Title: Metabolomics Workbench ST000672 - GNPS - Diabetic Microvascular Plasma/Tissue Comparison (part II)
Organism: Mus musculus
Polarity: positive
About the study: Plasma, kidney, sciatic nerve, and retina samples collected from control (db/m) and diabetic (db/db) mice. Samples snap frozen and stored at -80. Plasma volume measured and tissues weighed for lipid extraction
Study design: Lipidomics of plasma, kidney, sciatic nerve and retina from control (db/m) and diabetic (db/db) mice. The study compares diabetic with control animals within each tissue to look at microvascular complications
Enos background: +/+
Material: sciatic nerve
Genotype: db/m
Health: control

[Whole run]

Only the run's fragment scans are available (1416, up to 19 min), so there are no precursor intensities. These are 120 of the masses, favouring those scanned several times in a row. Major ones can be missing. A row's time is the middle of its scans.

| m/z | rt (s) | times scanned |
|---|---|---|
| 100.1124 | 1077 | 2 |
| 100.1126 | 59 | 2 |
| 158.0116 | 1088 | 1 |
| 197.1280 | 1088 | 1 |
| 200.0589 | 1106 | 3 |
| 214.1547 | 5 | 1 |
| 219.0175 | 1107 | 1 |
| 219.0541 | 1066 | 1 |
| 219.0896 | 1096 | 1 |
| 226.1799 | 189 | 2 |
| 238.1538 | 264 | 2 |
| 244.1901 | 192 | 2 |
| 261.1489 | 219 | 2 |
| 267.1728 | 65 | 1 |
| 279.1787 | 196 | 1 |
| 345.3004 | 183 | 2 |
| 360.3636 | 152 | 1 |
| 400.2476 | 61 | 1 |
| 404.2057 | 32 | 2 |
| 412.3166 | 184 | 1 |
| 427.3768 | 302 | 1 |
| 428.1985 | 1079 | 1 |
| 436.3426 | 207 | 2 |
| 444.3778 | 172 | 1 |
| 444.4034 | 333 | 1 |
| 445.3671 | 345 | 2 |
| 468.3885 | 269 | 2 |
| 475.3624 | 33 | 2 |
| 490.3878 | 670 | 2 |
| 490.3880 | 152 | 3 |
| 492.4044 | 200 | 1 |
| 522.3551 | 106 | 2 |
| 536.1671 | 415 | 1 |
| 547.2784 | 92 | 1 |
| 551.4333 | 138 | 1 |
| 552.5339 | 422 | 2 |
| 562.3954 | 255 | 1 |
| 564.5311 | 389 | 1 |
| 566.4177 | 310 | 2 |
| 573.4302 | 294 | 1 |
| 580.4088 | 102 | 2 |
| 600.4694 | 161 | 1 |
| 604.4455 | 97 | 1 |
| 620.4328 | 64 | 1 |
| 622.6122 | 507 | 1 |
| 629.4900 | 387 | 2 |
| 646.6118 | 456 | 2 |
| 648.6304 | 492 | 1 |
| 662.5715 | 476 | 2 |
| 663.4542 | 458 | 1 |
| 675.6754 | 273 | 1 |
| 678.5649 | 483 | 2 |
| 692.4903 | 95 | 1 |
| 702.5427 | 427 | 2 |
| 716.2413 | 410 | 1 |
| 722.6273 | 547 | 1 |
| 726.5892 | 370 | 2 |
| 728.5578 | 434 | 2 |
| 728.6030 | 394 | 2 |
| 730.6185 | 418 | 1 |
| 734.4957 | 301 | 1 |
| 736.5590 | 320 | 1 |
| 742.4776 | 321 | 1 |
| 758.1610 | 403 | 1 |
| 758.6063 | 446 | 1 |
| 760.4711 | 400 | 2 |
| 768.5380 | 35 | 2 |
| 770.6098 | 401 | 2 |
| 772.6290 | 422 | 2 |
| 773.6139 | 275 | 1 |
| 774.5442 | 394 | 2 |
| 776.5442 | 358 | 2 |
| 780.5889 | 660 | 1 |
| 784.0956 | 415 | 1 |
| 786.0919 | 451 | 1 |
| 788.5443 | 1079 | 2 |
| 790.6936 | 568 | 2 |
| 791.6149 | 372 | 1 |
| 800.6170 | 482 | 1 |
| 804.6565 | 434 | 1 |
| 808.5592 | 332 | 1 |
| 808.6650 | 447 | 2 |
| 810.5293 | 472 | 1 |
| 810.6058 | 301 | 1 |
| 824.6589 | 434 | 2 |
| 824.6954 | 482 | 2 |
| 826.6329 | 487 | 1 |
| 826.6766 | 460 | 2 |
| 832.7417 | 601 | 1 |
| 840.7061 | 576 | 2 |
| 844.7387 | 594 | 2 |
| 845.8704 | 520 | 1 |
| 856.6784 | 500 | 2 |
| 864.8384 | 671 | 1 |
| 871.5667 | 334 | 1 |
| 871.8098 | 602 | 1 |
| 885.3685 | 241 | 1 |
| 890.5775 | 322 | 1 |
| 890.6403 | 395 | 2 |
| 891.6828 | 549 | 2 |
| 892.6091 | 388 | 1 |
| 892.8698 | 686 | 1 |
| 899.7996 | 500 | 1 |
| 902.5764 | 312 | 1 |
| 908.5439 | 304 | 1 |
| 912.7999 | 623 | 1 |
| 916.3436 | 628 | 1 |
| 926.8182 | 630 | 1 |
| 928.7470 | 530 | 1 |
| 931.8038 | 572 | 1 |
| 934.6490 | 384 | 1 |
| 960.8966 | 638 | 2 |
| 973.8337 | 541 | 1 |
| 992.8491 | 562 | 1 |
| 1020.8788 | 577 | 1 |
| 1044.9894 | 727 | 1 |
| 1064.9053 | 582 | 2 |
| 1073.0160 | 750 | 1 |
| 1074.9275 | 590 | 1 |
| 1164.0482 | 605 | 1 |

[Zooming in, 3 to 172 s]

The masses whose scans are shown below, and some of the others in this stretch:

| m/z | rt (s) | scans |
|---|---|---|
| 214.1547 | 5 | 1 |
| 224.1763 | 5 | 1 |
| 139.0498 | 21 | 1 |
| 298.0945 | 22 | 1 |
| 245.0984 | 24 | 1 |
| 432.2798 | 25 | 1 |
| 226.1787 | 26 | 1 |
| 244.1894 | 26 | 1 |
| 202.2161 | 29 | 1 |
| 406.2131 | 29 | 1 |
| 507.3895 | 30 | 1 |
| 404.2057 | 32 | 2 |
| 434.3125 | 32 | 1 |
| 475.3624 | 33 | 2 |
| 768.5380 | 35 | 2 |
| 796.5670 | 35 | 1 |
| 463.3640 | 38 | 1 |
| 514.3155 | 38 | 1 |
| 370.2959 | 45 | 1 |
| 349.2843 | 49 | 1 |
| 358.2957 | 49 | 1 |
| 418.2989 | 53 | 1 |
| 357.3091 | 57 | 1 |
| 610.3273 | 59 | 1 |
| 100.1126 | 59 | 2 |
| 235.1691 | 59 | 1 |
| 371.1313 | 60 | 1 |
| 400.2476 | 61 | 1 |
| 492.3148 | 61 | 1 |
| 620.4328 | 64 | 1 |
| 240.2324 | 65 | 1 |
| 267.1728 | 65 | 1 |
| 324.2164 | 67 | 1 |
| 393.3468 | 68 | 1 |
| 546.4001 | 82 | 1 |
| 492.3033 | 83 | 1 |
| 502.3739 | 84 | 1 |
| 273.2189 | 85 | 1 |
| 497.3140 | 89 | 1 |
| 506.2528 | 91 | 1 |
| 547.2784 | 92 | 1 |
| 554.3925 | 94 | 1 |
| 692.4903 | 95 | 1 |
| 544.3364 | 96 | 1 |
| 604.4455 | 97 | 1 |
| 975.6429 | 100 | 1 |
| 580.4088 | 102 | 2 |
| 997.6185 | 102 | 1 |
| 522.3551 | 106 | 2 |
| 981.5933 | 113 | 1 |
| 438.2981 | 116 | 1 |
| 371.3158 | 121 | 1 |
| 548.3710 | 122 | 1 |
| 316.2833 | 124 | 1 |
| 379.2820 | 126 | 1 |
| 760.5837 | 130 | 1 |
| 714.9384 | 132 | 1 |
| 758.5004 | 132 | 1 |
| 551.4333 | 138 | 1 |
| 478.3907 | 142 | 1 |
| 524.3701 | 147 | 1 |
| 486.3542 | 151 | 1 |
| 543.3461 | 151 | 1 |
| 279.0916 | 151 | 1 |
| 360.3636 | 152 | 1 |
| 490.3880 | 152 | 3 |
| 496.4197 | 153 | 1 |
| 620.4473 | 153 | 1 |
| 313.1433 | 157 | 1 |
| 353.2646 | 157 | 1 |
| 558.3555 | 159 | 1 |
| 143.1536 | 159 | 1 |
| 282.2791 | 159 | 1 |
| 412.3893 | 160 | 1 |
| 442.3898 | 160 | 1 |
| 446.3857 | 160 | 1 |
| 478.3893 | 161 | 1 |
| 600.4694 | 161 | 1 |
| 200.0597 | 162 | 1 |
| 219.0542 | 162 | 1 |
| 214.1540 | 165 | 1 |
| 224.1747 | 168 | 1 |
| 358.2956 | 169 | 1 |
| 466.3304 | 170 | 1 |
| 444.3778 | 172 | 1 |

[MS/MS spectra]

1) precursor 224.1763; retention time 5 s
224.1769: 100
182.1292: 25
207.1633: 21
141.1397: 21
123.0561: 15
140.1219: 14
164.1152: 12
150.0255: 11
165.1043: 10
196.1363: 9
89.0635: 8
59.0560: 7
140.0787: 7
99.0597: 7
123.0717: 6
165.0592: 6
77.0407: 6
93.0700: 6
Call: Mass differences fit C3H6 to 182.1292, C3H9N to 165.1043. Small ions: 141.1397 C8H17N2+, 93.0700 C7H9+. No confident formula. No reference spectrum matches.

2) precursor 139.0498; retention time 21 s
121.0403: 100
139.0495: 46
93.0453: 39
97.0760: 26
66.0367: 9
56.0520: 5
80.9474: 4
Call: Tentative composition C6H7N2O2+. This spectrum alone may not be enough to confirm it. Estimated probability 0.58.
Chance of each structure for C6H6N2O2 [M+H]+: 0.30 Urocanic acid, O=C(O)C=Cc1cnc[nH]1; 0.05 2-aminonicotinic acid, Nc1ncccc1C(=O)O; 0.65 something else
Assigned peaks: 93.0453 C5H5N2+ loss of CH2O2; 121.0403 C6H5N2O+ loss of H2O; 139.0495 C6H7N2O2+ precursor

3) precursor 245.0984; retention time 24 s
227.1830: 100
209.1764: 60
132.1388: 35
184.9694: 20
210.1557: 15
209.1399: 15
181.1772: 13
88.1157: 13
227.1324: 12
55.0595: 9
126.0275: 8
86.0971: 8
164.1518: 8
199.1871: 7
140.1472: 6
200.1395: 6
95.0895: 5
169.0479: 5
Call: No confident formula. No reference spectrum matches.

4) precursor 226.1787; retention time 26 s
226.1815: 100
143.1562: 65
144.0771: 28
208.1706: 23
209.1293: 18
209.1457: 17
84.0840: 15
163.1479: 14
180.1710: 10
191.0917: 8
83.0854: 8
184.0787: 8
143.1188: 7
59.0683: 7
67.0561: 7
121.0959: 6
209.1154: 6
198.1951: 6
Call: Tentative composition C13H24NO2+. This spectrum alone may not be enough to confirm it.

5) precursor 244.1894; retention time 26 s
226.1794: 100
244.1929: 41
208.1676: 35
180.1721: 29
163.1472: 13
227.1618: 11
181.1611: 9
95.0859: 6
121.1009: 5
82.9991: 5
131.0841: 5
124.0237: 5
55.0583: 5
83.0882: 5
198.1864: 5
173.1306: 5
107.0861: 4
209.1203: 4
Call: Mass differences fit H2O to 226.1794. Small ions: 95.0859 C7H11+. No confident formula. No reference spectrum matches.

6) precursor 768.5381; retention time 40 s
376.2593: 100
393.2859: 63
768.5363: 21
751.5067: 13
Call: Tentative composition C42H70N7O6+. Another ion of the same compound would help confirm this. Estimated probability 0.69.

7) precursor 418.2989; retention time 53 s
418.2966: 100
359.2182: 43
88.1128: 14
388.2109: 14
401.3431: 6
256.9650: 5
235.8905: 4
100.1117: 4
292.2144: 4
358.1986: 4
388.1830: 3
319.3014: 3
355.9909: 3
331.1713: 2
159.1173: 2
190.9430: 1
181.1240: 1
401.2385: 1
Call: Small ions: 100.1117 C6H14N+, 88.1128 C5H14N+. No confident formula. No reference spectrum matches.

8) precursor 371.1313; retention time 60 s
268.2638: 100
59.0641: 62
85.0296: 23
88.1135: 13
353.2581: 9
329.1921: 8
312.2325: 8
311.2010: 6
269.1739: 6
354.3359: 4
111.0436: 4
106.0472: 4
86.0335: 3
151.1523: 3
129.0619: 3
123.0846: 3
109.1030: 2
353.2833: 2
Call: Small ions: 88.1135 C5H14N+, 85.0296 C4H5O2+. No confident formula. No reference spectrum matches.

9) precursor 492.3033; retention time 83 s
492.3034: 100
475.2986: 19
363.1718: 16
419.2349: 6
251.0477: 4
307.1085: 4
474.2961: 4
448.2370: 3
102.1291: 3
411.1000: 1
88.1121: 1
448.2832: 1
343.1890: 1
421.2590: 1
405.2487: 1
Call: Mass differences fit H2O to 474.2961. Small ions: 102.1291 C6H16N+, 88.1121 C5H14N+. No confident formula. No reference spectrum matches.

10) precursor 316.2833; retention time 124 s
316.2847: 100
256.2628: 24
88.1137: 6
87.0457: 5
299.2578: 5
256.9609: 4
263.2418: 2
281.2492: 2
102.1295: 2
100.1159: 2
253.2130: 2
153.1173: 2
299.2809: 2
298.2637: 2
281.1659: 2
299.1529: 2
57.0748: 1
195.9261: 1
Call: Tentative composition C18H38NO3+. Estimated probability 0.84.
Chance of each structure for C18H34O3 [M+NH4]+: 0.11 FA 18:1+1O, CCCCCCCCC1OC1CCCCCCCC(=O)O; 0.05 12-Oxooctadecanoic acid, CCCCCCC(=O)CCCCCCCCCCC(=O)O; 0.84 something else
Assigned peaks: 256.2628 C16H34NO+ loss of C2H4O2; 281.2492 C18H33O2+ loss of H2O + NH3; 299.2578 C18H35O3+ loss of NH3; 316.2847 C18H38NO3+ precursor

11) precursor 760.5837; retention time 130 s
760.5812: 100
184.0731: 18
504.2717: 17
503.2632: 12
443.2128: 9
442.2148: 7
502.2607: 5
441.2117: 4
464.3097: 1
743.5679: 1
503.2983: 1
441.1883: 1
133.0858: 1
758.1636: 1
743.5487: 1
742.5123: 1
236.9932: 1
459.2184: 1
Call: Lipid: PC 34:1 (C42H82NO8P, [M+H]+). Only the total of carbons and double bonds is known.
Assigned peaks: 184.0731 C5H15NO4P+; 760.5812 C42H83NO8P+ precursor

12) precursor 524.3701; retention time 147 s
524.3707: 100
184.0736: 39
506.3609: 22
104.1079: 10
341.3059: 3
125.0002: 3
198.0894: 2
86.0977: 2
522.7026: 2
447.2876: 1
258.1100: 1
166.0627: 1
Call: [M+H]+ of LPC 18:0, C26H54NO7P (rule-based lipid annotation).
Assigned peaks: 86.0977 C5H12N+; 104.1079 C5H14NO+; 125.0002 C2H6O4P+; 184.0736 C5H15NO4P+; 198.0894 C6H17NO4P+; 341.3059 C21H41O3+; 506.3609 C26H53NO6P+ loss of H2O; 524.3707 C26H55NO7P+ precursor

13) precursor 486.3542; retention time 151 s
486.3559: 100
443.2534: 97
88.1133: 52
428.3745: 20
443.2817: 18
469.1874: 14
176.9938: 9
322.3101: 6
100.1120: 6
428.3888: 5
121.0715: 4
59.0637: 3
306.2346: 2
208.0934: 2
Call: Small ions: 100.1120 C6H14N+, 88.1133 C5H14N+. No confident formula. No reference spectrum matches.

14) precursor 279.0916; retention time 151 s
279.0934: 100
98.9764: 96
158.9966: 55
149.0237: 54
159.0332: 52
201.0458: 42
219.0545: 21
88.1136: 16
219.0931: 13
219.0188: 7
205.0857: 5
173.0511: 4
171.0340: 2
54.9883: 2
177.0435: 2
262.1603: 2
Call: Reads as metal adduct ion. Estimated probability 0.56.

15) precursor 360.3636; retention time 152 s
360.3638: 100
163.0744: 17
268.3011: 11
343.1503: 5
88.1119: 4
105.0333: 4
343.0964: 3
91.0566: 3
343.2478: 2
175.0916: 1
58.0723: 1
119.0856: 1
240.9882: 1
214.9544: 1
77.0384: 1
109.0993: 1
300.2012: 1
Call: The ion is C25H46N+.

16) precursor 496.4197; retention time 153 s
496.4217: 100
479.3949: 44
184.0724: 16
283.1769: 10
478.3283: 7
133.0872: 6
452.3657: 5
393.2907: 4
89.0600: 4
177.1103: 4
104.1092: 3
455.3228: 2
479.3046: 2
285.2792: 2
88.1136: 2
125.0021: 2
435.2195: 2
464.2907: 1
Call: Mass differences fit NH3 to 479.3949. Small ions: 133.0872 C6H13O3+, 89.0600 C4H9O2+. No confident formula. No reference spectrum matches.

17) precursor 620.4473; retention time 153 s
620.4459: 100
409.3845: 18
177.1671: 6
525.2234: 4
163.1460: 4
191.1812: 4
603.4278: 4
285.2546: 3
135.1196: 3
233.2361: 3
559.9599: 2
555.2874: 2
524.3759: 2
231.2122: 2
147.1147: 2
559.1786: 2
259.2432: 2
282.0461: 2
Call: No confident formula. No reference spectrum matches.

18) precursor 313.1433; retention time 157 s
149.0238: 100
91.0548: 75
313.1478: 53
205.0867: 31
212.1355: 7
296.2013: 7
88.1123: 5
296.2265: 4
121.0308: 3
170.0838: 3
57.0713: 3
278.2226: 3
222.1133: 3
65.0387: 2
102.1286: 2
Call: Small ions: 91.0548 C7H7+, 88.1123 C5H14N+. Possible markers: 91.0548 (benzyl or tropylium). No confident formula. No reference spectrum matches.

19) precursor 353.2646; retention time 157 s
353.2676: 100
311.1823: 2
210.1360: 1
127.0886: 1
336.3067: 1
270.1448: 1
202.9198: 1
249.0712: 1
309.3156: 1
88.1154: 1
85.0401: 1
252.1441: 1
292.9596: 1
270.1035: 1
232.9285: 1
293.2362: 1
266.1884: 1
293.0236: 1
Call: Tentative composition C19H38NaO4+. Another ion of the same compound would help confirm this.

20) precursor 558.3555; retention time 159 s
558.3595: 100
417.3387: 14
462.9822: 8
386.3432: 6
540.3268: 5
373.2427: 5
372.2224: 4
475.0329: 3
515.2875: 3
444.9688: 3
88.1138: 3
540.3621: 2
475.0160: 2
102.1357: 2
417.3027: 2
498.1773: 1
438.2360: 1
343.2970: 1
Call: LPE 24:4, C29H52NO7P, [M+H]+; lysophosphatidylethanolamine by its class-specific fragments.
Assigned peaks: 386.3432 C26H44NO+; 417.3027 C26H41O4+; 417.3387 C27H45O3+; 558.3595 C29H53NO7P+ precursor

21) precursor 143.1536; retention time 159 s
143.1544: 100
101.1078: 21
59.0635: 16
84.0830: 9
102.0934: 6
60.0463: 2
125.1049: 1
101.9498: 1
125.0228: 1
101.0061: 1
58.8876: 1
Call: Mass differences fit C3H6 to 101.1078. Small ions: 101.1078 C5H13N2+. No confident formula. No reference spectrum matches.

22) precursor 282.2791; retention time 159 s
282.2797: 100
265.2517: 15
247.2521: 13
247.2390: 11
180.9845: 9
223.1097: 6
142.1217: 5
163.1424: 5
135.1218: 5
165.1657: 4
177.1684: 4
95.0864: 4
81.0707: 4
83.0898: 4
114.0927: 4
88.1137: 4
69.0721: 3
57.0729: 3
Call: The ion is C18H36NO+.

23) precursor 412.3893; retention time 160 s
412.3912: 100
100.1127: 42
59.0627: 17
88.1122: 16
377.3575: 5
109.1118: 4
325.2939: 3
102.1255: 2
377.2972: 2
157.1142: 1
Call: Small ions: 100.1127 C6H14N+, 88.1122 C5H14N+. No confident formula. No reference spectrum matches.

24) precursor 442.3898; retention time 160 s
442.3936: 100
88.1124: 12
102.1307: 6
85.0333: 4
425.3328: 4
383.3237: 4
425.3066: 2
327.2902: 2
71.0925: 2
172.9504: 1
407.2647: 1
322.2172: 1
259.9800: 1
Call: Ion C26H52NO4+, likely [M+H]+ of C26H51NO4; structure open.

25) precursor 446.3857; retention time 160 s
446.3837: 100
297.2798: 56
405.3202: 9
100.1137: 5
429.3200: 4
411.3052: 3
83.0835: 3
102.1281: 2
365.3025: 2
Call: Candidate ion formulas, none certain: C25H52NO5+ 0.40. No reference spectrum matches.

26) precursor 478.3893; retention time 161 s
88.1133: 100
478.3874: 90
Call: Tentative composition C29H52NO4+. Estimated probability 0.74. Class: Steroids and steroid derivatives.
Assigned peaks: 88.1133 C5H14N+; 478.3874 C29H52NO4+ precursor

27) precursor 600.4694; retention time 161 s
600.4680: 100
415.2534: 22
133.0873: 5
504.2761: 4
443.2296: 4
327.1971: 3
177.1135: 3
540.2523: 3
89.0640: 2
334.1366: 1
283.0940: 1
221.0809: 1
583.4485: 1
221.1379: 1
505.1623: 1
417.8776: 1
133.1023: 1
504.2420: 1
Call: [M+NH4]+ of C30H62O10; a weak lead is Polidocanol, CCCCCCCCCCCCOCCOCCOCCOCCOCCOCCOCCOCCOCCO or something close to it. Estimated probability 0.62. Class: Organooxygen compounds.
Chance of each structure for C30H62O10 [M+NH4]+: 0.46 Polidocanol, CCCCCCCCCCCCOCCOCCOCCOCCOCCOCCOCCOCCOCCO; 0.04 CCCCCCCCCCC(C)OCCOCCOCCOCCOCCOCCOCCOCCOCCO (in silico); 0.50 something else
Assigned peaks: 133.0873 C6H13O3+; 177.1135 C8H17O4+; 221.0809 C12H13O4+; 221.1379 C10H21O5+; 415.2534 C18H39O10+; 600.4680 C30H66NO10+ precursor

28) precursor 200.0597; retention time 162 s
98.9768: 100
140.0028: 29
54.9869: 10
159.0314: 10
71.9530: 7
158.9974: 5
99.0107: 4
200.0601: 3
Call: Reads as calcium adduct ion (CaC7H14NO3+). Estimated probability 0.58.

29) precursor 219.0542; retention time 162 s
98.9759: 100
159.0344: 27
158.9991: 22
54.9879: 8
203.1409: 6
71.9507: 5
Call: Reads as metal adduct ion. Estimated probability 0.60.

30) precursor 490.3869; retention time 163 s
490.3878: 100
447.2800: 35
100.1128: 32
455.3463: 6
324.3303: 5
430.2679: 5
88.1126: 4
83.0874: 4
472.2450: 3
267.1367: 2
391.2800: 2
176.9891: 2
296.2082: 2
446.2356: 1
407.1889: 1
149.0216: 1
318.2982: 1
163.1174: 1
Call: Small ions: 100.1128 C6H14N+, 88.1126 C5H14N+. No confident formula. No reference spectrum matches.

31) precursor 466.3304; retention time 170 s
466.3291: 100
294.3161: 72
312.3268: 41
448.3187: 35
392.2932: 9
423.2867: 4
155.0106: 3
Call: The ion is C23H49NO6P+. Estimated probability 1.00.
Assigned peaks: 155.0106 C3H8O5P+; 294.3161 C20H40N+; 312.3268 C20H42NO+; 392.2932 C20H43NO4P+ loss of C3H6O2; 423.2867 C21H44O6P+ loss of C2H5N; 448.3187 C23H47NO5P+ loss of H2O; 466.3291 C23H49NO6P+ precursor

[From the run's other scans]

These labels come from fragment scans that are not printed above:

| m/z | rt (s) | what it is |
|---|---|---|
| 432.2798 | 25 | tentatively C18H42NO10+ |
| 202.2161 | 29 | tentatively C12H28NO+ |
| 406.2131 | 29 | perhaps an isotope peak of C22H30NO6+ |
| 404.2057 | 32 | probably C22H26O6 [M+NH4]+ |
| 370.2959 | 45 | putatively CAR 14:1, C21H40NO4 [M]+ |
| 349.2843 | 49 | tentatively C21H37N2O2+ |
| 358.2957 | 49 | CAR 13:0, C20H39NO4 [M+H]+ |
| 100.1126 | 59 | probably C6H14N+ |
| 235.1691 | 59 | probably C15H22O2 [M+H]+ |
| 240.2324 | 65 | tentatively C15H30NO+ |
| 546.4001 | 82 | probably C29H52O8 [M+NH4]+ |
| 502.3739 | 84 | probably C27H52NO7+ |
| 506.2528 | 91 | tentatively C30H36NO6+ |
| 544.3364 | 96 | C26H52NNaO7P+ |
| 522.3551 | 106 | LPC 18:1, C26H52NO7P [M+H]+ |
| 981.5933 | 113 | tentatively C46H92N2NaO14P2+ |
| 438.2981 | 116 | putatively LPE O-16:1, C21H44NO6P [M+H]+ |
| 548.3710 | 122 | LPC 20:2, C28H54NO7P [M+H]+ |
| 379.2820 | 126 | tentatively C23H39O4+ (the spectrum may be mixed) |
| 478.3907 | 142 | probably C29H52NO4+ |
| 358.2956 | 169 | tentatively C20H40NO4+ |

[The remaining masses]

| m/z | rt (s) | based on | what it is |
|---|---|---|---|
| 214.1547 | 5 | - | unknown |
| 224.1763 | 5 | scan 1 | unknown |
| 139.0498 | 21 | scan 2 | tentatively C6H7N2O2+ |
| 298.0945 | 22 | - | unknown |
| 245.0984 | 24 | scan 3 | unknown |
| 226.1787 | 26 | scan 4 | tentatively C13H24NO2+ |
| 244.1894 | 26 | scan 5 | unknown |
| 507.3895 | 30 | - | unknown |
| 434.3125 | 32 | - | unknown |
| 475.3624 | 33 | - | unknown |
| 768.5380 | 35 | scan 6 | tentatively C42H70N7O6+ |
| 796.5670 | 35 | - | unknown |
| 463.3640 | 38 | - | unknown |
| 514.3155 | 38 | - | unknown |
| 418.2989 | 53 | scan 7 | unknown |
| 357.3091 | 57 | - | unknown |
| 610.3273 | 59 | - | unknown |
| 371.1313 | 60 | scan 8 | unknown |
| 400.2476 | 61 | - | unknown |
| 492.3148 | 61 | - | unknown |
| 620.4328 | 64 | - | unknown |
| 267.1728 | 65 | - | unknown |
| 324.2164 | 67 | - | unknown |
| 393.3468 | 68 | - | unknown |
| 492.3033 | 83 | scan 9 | unknown |
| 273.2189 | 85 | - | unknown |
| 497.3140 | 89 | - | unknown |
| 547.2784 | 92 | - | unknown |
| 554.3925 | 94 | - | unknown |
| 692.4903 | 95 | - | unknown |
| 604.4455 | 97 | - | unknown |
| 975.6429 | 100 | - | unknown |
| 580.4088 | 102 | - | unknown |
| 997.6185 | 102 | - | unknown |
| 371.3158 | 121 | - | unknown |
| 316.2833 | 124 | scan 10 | tentatively C18H38NO3+ |
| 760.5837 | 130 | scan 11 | PC 34:1, C42H82NO8P [M+H]+ |
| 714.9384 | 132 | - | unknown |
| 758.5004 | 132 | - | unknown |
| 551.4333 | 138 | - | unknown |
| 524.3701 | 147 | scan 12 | LPC 18:0, C26H54NO7P [M+H]+ |
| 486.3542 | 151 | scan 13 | unknown |
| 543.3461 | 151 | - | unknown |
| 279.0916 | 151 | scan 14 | probably a metal adduct ion |
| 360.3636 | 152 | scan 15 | probably C25H46N+ |
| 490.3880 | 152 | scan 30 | unknown |
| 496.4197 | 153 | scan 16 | unknown |
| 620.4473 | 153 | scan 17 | unknown |
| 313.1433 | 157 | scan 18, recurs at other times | unknown (perhaps background, or a peak's tail) |
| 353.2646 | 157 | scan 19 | tentatively C19H38NaO4+ |
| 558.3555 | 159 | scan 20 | LPE 24:4, C29H52NO7P [M+H]+ |
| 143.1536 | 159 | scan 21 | unknown |
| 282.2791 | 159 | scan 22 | probably C18H36NO+ |
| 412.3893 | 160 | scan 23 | unknown |
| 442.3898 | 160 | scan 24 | probably C26H51NO4 [M+H]+ |
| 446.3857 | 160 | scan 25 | unknown |
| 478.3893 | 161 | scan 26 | tentatively C29H52NO4+ |
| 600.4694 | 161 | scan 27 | tentatively Polidocanol or an isomer, C30H62O10 [M+NH4]+, usually a lab contaminant |
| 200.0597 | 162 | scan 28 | probably a calcium adduct ion |
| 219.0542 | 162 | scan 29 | probably a metal adduct ion |
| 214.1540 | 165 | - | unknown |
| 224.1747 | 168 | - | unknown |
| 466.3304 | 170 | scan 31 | C23H49NO6P+ |
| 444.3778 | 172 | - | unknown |